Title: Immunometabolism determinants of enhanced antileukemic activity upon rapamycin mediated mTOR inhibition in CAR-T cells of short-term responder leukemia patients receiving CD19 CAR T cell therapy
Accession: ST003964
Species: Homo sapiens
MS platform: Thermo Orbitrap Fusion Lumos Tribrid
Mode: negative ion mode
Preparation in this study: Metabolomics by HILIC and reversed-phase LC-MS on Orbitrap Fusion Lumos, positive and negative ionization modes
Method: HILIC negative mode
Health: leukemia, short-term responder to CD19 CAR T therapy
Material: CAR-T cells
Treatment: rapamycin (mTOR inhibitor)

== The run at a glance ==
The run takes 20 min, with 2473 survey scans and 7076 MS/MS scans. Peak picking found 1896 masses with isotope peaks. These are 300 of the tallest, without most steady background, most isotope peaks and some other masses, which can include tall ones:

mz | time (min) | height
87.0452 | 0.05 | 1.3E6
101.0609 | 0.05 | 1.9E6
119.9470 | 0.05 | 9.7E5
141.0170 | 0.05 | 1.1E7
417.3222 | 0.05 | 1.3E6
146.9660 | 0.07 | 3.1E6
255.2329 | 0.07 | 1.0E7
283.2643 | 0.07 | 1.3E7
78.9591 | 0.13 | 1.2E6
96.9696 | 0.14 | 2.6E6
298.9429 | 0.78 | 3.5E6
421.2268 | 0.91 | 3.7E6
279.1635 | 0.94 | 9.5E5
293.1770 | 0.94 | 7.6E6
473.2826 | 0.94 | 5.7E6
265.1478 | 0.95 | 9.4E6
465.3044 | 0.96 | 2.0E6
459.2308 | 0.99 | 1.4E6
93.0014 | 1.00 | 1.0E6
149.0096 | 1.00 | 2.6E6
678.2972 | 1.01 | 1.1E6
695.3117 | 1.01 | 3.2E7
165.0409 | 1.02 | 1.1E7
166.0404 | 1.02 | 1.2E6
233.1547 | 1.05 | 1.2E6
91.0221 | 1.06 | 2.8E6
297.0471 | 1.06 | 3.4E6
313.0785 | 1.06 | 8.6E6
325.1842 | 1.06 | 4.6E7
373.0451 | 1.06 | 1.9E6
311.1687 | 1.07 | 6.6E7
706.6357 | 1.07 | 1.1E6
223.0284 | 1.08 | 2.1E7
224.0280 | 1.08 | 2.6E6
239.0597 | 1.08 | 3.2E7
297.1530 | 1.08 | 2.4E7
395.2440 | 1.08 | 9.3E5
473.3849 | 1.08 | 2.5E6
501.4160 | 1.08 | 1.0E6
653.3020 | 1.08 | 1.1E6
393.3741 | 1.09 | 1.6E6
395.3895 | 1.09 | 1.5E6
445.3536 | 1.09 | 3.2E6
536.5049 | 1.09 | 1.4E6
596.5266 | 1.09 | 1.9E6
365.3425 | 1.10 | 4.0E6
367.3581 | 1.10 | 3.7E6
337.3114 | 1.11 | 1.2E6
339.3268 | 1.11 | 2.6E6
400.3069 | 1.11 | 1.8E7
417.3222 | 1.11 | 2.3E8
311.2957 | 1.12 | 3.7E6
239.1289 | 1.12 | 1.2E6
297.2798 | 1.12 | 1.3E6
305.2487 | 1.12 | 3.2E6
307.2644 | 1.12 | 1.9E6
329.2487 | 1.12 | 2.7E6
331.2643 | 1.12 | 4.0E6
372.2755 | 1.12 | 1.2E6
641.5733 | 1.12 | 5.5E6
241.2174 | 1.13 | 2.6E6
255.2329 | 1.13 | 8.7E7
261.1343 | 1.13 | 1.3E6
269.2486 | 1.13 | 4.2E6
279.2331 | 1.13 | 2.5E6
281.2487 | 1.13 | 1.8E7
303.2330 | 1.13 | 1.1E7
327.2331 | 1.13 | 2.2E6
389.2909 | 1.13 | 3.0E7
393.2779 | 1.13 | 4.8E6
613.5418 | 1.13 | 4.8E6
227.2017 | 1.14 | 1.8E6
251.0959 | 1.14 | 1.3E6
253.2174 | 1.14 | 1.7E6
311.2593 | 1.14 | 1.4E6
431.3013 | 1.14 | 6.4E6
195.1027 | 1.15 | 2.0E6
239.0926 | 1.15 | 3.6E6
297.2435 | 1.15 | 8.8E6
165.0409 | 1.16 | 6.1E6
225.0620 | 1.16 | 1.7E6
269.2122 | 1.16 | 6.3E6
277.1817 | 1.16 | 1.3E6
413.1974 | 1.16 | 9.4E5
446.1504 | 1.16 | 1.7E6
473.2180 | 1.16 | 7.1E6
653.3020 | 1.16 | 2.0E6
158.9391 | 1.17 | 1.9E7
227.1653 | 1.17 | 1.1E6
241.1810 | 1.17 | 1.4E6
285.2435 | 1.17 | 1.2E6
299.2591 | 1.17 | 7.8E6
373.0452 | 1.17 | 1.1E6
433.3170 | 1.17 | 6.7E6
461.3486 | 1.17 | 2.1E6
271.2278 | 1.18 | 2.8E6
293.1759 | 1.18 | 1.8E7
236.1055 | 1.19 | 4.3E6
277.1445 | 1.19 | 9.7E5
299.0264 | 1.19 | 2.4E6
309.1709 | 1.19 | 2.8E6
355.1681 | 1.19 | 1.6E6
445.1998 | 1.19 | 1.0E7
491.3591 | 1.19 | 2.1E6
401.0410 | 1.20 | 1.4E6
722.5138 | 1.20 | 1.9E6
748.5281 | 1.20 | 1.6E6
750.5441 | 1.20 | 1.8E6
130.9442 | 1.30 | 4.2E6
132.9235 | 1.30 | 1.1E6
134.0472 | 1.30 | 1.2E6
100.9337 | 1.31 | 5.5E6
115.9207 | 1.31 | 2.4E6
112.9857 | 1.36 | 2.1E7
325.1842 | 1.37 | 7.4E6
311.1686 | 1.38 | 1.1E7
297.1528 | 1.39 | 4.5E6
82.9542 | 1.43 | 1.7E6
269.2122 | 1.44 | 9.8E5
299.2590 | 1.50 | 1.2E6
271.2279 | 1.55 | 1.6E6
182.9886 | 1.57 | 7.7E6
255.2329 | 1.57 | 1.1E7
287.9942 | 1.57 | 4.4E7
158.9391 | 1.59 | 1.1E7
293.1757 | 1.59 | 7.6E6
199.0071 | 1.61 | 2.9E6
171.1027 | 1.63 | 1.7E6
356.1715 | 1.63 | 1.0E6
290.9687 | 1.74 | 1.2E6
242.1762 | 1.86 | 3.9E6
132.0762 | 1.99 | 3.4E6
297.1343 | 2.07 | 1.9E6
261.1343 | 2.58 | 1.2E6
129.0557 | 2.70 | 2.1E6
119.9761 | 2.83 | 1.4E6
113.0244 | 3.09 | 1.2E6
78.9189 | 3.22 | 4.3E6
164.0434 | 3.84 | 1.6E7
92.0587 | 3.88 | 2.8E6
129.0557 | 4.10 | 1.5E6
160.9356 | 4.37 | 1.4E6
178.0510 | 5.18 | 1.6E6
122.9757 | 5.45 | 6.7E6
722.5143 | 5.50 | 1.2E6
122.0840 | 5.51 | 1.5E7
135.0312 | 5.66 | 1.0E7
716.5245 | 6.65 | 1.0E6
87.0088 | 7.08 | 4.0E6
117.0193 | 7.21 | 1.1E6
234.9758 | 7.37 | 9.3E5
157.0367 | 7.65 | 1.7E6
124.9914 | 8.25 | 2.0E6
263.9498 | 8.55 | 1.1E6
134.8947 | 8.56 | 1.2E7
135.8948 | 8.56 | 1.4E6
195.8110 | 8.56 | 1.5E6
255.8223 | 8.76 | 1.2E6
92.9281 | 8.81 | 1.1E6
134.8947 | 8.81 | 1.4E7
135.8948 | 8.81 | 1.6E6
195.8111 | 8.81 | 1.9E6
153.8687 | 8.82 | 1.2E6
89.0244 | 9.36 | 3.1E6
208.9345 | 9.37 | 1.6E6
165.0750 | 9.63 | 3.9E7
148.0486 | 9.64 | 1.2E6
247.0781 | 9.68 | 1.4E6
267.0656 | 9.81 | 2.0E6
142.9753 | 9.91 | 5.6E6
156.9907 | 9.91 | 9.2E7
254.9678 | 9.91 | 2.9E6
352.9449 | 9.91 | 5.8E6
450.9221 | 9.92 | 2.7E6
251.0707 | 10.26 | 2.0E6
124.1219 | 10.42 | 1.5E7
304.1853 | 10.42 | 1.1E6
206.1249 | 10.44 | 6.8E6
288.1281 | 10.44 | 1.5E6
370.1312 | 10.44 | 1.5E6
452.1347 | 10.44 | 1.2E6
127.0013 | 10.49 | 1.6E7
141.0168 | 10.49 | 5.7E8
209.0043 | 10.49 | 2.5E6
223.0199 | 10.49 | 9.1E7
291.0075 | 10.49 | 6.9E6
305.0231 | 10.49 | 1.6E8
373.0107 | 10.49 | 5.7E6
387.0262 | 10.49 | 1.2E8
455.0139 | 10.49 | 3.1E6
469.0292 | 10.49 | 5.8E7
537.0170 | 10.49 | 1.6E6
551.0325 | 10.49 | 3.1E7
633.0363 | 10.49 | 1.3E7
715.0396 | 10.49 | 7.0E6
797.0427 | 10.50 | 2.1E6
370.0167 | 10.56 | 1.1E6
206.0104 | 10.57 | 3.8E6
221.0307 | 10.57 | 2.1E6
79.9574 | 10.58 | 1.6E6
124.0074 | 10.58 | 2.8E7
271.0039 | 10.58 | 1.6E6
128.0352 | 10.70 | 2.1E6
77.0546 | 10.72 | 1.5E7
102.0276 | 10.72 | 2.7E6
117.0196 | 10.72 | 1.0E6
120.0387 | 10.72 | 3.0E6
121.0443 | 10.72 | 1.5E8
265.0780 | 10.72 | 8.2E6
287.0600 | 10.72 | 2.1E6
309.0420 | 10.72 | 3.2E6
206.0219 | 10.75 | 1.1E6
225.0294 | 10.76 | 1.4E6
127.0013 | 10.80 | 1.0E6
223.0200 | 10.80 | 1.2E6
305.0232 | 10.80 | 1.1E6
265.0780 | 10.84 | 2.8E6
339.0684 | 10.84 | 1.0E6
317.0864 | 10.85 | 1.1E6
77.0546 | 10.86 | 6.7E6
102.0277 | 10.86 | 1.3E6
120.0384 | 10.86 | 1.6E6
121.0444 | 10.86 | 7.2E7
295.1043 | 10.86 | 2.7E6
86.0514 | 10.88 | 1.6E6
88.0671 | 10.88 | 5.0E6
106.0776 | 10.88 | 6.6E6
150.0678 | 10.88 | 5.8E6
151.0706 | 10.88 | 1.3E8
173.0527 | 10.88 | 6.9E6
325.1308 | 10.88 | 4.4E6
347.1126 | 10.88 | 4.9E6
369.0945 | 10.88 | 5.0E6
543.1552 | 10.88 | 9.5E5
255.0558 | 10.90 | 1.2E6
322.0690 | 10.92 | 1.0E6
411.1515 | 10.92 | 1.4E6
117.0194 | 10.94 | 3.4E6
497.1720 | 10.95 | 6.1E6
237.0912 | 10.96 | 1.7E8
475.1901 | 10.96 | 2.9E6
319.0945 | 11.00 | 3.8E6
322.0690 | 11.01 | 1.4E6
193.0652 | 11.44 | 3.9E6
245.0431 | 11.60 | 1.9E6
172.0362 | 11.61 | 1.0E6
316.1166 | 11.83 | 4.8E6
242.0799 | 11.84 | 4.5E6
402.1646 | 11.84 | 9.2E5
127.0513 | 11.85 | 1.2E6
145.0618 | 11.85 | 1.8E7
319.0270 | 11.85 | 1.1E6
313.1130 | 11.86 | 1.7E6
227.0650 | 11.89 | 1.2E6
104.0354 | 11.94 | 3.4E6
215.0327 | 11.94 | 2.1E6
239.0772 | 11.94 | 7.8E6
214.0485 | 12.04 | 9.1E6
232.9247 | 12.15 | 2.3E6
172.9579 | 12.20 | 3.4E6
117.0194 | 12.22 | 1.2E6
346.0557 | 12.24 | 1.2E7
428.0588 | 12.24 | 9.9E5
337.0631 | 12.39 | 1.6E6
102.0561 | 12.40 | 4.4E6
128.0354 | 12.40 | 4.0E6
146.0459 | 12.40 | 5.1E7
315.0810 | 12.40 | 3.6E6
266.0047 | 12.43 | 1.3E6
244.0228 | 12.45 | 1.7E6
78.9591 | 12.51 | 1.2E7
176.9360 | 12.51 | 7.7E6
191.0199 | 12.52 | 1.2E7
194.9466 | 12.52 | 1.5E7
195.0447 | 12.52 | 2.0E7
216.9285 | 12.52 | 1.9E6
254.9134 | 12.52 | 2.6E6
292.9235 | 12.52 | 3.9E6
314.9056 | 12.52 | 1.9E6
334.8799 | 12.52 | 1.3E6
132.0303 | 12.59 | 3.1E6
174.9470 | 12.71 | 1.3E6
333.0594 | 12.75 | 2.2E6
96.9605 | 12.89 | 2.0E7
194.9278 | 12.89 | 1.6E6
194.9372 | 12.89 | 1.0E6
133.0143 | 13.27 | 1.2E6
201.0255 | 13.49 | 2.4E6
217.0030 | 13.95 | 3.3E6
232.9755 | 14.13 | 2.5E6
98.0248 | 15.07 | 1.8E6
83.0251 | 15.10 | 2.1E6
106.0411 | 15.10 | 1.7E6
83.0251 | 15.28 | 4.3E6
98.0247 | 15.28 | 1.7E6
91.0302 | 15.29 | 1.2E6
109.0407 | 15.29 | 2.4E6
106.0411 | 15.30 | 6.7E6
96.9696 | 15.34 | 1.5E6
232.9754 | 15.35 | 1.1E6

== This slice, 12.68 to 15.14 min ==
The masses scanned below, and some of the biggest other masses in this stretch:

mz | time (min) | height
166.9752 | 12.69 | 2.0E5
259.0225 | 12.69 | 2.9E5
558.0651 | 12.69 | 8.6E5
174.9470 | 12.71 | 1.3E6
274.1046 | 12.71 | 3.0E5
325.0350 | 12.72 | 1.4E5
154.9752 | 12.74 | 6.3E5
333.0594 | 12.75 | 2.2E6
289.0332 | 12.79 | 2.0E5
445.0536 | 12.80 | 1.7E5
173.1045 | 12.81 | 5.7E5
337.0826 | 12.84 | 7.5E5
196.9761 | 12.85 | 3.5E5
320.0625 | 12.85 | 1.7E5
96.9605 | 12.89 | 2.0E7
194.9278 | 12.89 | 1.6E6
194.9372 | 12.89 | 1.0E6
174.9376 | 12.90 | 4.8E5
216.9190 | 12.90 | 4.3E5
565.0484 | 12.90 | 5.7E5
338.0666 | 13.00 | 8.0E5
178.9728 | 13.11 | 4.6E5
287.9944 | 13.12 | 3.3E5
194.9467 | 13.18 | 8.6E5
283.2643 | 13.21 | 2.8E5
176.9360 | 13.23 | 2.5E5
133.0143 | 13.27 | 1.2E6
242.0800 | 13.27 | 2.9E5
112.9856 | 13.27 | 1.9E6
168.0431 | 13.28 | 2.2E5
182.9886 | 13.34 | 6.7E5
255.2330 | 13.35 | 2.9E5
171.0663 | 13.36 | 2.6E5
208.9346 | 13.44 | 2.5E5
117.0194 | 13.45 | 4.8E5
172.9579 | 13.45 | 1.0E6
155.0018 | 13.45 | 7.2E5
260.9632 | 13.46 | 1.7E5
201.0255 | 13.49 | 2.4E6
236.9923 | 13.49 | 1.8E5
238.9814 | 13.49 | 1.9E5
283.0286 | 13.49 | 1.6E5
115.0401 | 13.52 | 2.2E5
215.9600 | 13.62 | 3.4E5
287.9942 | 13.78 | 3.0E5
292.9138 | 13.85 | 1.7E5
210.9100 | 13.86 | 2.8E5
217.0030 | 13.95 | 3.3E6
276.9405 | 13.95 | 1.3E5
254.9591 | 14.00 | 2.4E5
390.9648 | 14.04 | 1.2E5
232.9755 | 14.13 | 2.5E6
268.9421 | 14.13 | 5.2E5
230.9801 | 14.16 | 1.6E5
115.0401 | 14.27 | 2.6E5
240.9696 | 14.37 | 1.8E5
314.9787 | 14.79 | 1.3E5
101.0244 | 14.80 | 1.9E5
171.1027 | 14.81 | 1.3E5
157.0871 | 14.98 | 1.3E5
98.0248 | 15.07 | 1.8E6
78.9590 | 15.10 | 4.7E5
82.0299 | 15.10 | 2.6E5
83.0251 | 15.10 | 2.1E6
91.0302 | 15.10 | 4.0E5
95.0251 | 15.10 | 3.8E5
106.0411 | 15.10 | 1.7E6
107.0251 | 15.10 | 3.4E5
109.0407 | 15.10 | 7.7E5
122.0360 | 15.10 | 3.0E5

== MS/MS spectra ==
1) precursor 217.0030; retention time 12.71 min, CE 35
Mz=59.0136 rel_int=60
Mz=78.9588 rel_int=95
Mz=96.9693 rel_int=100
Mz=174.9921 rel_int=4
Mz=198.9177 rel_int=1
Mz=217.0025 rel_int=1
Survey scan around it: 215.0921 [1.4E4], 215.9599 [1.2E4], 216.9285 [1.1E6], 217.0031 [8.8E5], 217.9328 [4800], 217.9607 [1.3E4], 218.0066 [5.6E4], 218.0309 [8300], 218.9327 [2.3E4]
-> Likely inorganic or metal-containing ion. This scan alone may not settle the call. The spectrum may be mixed.

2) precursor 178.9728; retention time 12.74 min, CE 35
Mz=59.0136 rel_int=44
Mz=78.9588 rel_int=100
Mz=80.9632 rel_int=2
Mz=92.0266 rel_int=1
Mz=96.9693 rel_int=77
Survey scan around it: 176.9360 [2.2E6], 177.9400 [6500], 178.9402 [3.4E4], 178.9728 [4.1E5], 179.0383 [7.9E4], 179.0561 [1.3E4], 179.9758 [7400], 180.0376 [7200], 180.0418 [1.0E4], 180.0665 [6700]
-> Likely salt cluster ion: C2H5O6PNa-.

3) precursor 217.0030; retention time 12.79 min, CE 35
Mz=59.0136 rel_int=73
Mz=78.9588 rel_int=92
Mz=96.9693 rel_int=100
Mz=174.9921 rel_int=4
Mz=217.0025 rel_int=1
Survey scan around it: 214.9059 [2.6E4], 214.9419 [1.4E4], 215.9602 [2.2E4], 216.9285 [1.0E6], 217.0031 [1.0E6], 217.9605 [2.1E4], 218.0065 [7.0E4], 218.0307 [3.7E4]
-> Likely inorganic or metal-containing ion. This scan alone may not settle the call. The spectrum may be mixed.

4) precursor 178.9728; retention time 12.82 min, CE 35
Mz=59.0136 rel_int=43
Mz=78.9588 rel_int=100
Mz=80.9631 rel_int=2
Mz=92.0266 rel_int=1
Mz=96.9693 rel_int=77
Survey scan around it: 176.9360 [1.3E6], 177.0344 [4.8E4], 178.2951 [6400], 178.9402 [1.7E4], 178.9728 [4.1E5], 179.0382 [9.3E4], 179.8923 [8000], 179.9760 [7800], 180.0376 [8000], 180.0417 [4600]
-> Likely salt cluster ion: C2H5O6PNa-.

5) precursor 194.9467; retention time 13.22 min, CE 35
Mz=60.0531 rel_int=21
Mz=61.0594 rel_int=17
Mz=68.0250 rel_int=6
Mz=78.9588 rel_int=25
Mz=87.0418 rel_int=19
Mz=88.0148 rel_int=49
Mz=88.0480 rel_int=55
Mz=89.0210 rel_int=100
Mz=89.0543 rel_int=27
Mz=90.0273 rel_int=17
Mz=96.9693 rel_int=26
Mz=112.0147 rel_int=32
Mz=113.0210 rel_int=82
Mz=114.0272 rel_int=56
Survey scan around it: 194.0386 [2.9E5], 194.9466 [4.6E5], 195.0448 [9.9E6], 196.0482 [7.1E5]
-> Unassigned. The spectrum may be mixed.

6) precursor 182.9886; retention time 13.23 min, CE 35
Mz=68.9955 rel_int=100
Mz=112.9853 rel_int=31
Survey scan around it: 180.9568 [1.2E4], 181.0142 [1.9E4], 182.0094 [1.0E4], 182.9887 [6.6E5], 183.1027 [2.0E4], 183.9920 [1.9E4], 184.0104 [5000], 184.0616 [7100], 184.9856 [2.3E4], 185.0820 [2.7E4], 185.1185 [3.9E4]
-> The ion is C3HF6O2-. This scan alone may not settle the call.
Fragment ions:
  112.9853 C2F3O2- loss of CHF3
  68.9955 CF3- loss of C2HF3O2

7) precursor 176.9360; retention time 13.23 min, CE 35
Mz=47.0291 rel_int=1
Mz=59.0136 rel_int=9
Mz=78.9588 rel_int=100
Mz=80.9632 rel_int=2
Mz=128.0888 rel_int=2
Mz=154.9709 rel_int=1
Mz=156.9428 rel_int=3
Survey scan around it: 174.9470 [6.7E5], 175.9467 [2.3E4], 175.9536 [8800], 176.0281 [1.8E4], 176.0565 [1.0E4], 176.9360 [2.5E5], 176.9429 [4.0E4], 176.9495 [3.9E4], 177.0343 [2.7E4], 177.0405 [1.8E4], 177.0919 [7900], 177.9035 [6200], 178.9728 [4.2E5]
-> Losses from the precursor: H3PO4 to 78.9588.

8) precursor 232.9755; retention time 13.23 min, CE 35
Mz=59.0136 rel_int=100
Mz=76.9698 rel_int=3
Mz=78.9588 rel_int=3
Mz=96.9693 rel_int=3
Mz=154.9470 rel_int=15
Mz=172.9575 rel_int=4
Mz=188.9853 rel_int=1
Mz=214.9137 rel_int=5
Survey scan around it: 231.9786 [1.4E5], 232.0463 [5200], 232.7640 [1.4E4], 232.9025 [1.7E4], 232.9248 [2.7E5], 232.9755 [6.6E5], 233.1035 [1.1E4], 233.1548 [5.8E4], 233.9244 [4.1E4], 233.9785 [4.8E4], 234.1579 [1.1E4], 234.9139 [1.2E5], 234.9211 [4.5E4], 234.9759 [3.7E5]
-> Low-mass fragments fit 59.0136 C2H3O2-. Tentative formulas, best first: C7H5O7S- 0.41.

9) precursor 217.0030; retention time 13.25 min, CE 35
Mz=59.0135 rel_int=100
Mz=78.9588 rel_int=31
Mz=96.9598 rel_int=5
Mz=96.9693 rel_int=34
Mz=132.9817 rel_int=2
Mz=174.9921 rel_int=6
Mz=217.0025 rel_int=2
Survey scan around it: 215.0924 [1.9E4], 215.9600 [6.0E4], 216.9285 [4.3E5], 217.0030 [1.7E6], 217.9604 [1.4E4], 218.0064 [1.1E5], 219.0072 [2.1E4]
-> Likely inorganic or metal-containing ion. This scan alone may not settle the call.

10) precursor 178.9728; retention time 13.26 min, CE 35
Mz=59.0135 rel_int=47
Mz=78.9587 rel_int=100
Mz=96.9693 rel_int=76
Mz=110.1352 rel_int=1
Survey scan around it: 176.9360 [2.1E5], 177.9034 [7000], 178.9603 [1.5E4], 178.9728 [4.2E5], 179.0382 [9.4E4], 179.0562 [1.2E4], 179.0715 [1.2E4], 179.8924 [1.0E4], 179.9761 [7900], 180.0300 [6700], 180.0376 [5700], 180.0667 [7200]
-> Likely salt cluster ion: C2H5O6PNa-.

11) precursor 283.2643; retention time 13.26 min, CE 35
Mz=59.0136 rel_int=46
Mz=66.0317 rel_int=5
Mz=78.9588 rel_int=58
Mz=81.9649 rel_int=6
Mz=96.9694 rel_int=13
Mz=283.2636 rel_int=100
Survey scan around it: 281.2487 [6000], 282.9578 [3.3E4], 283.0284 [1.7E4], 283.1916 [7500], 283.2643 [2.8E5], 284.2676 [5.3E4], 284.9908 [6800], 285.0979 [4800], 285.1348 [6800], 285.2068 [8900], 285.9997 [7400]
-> The ion is C18H35O2-.

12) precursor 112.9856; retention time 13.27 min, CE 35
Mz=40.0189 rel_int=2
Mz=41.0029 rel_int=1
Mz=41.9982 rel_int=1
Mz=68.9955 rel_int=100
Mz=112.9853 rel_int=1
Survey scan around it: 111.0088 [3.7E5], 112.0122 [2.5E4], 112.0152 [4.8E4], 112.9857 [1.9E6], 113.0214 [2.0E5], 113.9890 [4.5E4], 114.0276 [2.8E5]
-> [M-H]- of C2HF3O2, probably Trifluoroacetic acid, O=C(O)C(F)(F)F. Likely class: Carboxylic acids and derivatives.
Fragment ions:
  112.9853 C2F3O2- precursor
  68.9955 CF3- loss of CO2
Chance of each structure for C2HF3O2 [M-H]-:
  Trifluoroacetic acid, O=C(O)C(F)(F)F (82%)
  none of these (18%)

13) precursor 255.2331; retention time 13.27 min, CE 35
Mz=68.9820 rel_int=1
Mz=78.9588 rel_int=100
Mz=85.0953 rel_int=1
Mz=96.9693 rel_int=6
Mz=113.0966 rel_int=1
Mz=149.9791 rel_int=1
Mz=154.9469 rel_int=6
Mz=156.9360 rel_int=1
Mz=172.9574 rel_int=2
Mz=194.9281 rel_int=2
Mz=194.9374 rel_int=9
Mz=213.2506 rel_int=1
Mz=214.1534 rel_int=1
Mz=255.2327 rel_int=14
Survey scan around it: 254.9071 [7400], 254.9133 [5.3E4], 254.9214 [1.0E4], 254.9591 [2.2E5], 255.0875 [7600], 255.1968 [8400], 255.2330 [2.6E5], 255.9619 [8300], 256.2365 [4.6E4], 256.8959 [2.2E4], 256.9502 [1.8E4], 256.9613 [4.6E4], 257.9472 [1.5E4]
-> Tentative composition C16H31O2-. Some main peaks are unassigned, so the spectrum may be mixed. The spectrum may be mixed.

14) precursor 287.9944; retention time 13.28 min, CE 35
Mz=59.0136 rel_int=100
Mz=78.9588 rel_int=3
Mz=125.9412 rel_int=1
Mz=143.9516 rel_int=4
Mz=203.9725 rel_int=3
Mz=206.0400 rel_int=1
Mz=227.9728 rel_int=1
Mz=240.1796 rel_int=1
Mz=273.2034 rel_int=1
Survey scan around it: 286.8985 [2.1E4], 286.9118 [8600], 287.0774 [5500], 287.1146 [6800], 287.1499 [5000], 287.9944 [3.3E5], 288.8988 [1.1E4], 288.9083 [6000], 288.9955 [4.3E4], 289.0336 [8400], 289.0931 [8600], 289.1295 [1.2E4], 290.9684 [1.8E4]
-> Low-mass fragments fit 59.0136 C2H3O2-. Tentative formulas, best first: C6H11NO8PS- 0.08.

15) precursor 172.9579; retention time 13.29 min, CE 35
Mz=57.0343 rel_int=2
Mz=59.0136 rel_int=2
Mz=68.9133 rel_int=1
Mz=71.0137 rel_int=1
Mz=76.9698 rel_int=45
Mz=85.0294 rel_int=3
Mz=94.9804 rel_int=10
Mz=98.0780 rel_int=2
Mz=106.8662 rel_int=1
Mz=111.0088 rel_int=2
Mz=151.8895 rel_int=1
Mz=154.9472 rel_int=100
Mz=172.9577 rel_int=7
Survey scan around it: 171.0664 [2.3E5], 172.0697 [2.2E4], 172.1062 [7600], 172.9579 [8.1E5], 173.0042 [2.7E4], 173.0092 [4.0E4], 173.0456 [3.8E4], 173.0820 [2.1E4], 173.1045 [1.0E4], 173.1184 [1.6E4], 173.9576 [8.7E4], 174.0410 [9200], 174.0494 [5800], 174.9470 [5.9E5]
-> Likely inorganic or metal-containing ion.

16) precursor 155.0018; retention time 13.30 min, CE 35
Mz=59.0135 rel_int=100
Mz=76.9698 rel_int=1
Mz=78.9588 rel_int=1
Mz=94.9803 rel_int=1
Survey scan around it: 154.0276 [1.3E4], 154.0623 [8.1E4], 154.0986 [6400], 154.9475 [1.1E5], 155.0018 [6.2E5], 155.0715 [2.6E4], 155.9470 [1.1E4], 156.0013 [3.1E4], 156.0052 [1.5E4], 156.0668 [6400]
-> Tentative composition C3H7O5S-. This spectrum alone may not be enough to confirm it.
Fragment ions:
  59.0135 C2H3O2- loss of CH4O3S
Chance of each structure for C3H8O5S [M-H]-:
  LLQ, O=S(=O)(O)CC(O)CO (45%)
  2,2-dihydroxypropane-1-sulfonic acid, CC(O)(O)CS(=O)(=O)O (3%)
  none of these (52%)

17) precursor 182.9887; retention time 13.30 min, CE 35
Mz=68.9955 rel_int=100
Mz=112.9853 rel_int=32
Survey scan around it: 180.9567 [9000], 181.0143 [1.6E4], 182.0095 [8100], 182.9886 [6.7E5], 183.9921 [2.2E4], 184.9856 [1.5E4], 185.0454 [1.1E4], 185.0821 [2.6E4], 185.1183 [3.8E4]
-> The ion is C3HF6O2-. Likely class: Organooxygen compounds. This scan alone may not settle the call.
Fragment ions:
  112.9853 C2F3O2- loss of CHF3
  68.9955 CF3- loss of C2HF3O2

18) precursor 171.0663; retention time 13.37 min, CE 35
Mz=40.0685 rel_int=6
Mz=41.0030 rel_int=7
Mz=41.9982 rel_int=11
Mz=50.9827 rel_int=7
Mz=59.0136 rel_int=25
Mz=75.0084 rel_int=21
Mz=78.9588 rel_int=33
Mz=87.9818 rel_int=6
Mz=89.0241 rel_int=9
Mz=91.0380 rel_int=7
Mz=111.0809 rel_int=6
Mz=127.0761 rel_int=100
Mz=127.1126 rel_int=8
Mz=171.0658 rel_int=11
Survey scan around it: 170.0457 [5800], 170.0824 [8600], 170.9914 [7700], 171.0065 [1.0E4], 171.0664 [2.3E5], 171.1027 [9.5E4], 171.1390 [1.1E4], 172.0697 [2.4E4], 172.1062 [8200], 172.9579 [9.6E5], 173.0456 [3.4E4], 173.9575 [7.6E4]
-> Likely formula C8H12O4 ([M-H]-, ion C8H11O4-).
Fragment ions:
  171.0658 C8H11O4- precursor
  127.0761 C7H11O2- loss of CO2
  89.0241 C3H5O3- loss of C5H6O
  75.0084 C2H3O3- loss of C6H8O
  59.0136 C2H3O2- loss of C6H8O2
  41.0030 C2HO- loss of C6H10O3

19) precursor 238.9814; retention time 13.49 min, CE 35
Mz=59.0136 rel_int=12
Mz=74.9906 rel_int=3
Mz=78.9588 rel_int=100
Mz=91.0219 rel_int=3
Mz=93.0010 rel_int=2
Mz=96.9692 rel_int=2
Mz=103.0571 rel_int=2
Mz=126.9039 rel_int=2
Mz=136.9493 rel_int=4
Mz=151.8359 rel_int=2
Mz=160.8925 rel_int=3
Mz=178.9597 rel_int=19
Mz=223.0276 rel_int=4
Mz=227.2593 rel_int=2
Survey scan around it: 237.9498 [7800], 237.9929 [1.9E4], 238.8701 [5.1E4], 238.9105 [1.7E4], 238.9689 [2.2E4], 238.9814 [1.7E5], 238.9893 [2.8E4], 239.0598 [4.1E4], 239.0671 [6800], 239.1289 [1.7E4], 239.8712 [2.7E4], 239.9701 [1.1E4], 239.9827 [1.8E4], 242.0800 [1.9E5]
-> Likely inorganic or metal-containing ion. The spectrum may be mixed.

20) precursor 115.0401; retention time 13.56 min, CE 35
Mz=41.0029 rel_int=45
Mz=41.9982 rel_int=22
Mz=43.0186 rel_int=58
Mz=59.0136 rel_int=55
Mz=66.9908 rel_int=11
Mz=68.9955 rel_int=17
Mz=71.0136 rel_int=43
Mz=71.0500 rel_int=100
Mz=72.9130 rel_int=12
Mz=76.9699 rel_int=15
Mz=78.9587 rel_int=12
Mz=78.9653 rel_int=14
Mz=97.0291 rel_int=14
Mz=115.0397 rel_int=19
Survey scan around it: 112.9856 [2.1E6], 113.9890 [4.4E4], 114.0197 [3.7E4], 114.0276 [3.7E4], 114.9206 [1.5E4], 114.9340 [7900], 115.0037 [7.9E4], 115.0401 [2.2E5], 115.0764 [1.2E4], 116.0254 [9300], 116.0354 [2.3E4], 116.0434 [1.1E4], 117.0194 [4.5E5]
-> The ion is C5H7O3-.
Fragment ions:
  115.0397 C5H7O3- precursor
  97.0291 C5H5O2- loss of H2O
  71.0500 C4H7O- loss of CO2
  71.0136 C3H3O2- loss of C2H4O
  59.0136 C2H3O2- loss of C3H4O
  43.0186 C2H3O- loss of C3H4O2
  41.0029 C2HO- loss of C3H6O2

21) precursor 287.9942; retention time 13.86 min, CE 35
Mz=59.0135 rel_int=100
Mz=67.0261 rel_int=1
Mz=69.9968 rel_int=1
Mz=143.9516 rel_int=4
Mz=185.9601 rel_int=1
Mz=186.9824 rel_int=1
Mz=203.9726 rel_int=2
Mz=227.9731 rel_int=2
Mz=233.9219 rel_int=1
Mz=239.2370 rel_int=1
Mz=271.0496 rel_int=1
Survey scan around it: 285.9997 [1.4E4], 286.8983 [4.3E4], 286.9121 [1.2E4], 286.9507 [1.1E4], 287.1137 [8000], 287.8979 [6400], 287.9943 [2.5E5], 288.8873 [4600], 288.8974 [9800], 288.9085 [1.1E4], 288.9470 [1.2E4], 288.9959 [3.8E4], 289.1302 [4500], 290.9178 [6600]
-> Low-mass fragments fit 59.0135 C2H3O2-. Tentative formulas, best first: C8H8N3O5P2- 0.15.

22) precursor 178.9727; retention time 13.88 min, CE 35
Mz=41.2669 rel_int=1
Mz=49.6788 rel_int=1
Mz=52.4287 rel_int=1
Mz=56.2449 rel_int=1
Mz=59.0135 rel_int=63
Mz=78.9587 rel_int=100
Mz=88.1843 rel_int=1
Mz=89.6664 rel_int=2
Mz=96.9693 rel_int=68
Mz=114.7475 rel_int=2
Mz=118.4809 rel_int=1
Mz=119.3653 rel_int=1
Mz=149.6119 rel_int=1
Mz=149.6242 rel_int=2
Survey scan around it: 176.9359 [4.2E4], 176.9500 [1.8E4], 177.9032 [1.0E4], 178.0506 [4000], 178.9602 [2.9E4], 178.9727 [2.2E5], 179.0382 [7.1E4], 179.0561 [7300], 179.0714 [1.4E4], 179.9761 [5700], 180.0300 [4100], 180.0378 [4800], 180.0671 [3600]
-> Likely salt cluster ion: C2H5O6PNa-.

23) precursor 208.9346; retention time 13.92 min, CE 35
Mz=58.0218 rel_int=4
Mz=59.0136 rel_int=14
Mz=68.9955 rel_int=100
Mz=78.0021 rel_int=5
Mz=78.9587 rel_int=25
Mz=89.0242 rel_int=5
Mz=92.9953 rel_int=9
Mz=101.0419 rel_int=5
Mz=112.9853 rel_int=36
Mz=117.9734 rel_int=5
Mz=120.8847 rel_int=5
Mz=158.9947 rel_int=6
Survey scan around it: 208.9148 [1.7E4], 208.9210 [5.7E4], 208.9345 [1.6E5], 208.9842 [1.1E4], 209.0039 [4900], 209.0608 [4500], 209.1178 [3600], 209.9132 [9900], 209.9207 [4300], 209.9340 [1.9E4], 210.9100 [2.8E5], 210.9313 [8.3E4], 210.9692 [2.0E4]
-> Unassigned.

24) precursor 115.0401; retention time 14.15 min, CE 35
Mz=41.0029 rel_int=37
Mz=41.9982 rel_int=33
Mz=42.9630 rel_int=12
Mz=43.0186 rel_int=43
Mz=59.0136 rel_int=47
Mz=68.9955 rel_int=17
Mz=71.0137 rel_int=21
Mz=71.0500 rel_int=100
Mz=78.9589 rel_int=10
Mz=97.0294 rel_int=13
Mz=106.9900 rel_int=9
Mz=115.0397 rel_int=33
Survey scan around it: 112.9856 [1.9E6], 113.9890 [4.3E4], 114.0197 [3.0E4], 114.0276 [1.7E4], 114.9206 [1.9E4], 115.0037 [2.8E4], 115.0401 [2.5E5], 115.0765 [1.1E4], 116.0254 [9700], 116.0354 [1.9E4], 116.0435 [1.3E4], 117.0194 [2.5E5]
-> The ion is C5H7O3-.
Fragment ions:
  115.0397 C5H7O3- precursor
  97.0294 C5H5O2- loss of H2O
  71.0500 C4H7O- loss of CO2
  71.0137 C3H3O2- loss of C2H4O
  59.0136 C2H3O2- loss of C3H4O
  43.0186 C2H3O- loss of C3H4O2
  41.0029 C2HO- loss of C3H6O2

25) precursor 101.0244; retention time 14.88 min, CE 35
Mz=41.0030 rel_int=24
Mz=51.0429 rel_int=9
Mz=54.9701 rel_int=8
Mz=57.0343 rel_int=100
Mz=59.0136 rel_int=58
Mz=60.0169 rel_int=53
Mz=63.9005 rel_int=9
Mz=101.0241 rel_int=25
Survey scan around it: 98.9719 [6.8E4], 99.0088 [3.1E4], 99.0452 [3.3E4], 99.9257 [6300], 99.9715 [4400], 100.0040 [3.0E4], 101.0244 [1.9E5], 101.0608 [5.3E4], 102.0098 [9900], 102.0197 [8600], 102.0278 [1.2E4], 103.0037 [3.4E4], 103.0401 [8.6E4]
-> The ion is C4H5O3-.
Fragment ions:
  101.0241 C4H5O3- precursor
  59.0136 C2H3O2- loss of C2H2O
  57.0343 C3H5O- loss of CO2
  41.0030 C2HO- loss of C2H4O2

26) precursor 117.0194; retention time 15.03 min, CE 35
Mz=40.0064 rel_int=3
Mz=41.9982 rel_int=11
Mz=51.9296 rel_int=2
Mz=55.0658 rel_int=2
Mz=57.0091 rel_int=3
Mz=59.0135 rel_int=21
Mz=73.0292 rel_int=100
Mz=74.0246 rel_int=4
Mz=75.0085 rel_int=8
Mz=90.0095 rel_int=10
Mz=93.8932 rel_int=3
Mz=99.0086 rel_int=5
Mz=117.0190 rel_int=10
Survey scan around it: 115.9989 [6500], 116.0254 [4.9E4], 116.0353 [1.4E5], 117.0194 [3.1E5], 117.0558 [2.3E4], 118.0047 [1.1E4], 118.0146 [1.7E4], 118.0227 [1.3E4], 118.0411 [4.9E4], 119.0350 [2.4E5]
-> The ion is C4H5O4-.
Fragment ions:
  117.0190 C4H5O4- precursor
  99.0086 C4H3O3- loss of H2O
  75.0085 C2H3O3- loss of C2H2O
  73.0292 C3H5O2- loss of CO2
  59.0135 C2H3O2- loss of C2H2O2

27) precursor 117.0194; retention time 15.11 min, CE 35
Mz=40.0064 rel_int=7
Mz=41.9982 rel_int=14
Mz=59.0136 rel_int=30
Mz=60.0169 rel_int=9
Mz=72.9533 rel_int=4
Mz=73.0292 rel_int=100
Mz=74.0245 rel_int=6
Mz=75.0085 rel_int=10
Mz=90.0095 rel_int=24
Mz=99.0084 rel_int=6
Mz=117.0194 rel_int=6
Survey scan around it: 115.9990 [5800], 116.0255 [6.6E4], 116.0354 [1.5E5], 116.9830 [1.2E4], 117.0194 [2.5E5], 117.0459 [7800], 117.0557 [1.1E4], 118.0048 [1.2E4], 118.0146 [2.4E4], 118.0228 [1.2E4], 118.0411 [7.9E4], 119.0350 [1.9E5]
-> The ion is C4H5O4-.
Fragment ions:
  117.0194 C4H5O4- precursor
  99.0084 C4H3O3- loss of H2O
  75.0085 C2H3O3- loss of C2H2O
  73.0292 C3H5O2- loss of CO2
  59.0136 C2H3O2- loss of C2H2O2

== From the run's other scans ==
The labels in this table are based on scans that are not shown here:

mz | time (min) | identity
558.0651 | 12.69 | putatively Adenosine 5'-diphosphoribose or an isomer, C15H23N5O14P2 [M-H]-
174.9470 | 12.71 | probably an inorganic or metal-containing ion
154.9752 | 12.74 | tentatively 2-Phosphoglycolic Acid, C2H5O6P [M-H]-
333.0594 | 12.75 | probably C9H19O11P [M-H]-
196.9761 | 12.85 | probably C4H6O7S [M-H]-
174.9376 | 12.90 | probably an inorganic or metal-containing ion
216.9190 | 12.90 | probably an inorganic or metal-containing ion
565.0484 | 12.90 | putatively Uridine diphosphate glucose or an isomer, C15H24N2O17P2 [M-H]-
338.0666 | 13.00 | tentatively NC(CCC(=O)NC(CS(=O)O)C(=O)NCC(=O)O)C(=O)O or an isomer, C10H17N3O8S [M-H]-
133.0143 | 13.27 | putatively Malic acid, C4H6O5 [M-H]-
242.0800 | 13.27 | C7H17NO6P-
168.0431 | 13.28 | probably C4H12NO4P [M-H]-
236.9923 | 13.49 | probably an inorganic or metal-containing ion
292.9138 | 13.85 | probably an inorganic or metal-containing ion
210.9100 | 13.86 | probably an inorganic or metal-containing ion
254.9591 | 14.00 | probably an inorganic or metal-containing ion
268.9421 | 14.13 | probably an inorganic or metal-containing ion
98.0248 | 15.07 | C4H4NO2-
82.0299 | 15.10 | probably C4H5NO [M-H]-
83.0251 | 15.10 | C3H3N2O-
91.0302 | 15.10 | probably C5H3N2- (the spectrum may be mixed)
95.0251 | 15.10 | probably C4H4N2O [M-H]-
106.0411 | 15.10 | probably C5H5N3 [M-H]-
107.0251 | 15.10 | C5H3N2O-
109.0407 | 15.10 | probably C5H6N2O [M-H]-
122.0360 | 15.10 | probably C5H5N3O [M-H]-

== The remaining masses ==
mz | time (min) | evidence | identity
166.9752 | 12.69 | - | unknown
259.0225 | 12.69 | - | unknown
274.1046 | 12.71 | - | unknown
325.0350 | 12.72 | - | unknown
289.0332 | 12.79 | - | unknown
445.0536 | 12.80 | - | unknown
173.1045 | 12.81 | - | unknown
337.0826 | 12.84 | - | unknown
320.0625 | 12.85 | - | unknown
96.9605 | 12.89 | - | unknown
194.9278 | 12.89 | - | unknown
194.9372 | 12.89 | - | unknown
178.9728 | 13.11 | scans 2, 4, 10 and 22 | probably a salt cluster ion
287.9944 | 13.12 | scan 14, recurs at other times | unknown (perhaps background, or a peak's tail)
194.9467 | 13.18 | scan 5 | unknown
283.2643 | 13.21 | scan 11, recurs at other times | probably C18H35O2- (perhaps background, or a peak's tail)
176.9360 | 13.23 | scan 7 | unknown
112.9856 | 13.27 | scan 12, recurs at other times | likely Trifluoroacetic acid, C2HF3O2 [M-H]-, usually a lab contaminant (perhaps background, or a peak's tail)
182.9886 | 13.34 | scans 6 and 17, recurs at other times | probably C3HF6O2- (perhaps background, or a peak's tail)
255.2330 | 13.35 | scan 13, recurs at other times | tentatively C16H31O2- (the spectrum may be mixed) (perhaps background, or a peak's tail)
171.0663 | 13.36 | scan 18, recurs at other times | probably C8H12O4 [M-H]- (perhaps background, or a peak's tail)
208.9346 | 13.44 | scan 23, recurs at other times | unknown (perhaps background, or a peak's tail)
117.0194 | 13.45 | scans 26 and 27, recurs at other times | C4H5O4- (perhaps background, or a peak's tail)
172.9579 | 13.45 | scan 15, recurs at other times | probably an inorganic or metal-containing ion (perhaps background, or a peak's tail)
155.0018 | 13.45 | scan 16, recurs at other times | tentatively C3H7O5S- (perhaps background, or a peak's tail)
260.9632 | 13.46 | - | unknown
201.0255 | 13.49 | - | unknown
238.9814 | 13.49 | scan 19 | probably an inorganic or metal-containing ion
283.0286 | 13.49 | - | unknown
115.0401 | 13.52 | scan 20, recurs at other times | C5H7O3- (perhaps background, or a peak's tail)
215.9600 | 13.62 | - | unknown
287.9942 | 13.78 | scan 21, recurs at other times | unknown (perhaps background, or a peak's tail)
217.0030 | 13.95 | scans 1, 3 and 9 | probably an inorganic or metal-containing ion
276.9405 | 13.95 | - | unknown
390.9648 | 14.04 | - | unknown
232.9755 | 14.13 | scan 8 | unknown
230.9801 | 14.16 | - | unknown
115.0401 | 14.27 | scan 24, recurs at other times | C5H7O3- (perhaps background, or a peak's tail)
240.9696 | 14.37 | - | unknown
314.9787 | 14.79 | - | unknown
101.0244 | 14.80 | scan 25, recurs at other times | C4H5O3- (perhaps background, or a peak's tail)
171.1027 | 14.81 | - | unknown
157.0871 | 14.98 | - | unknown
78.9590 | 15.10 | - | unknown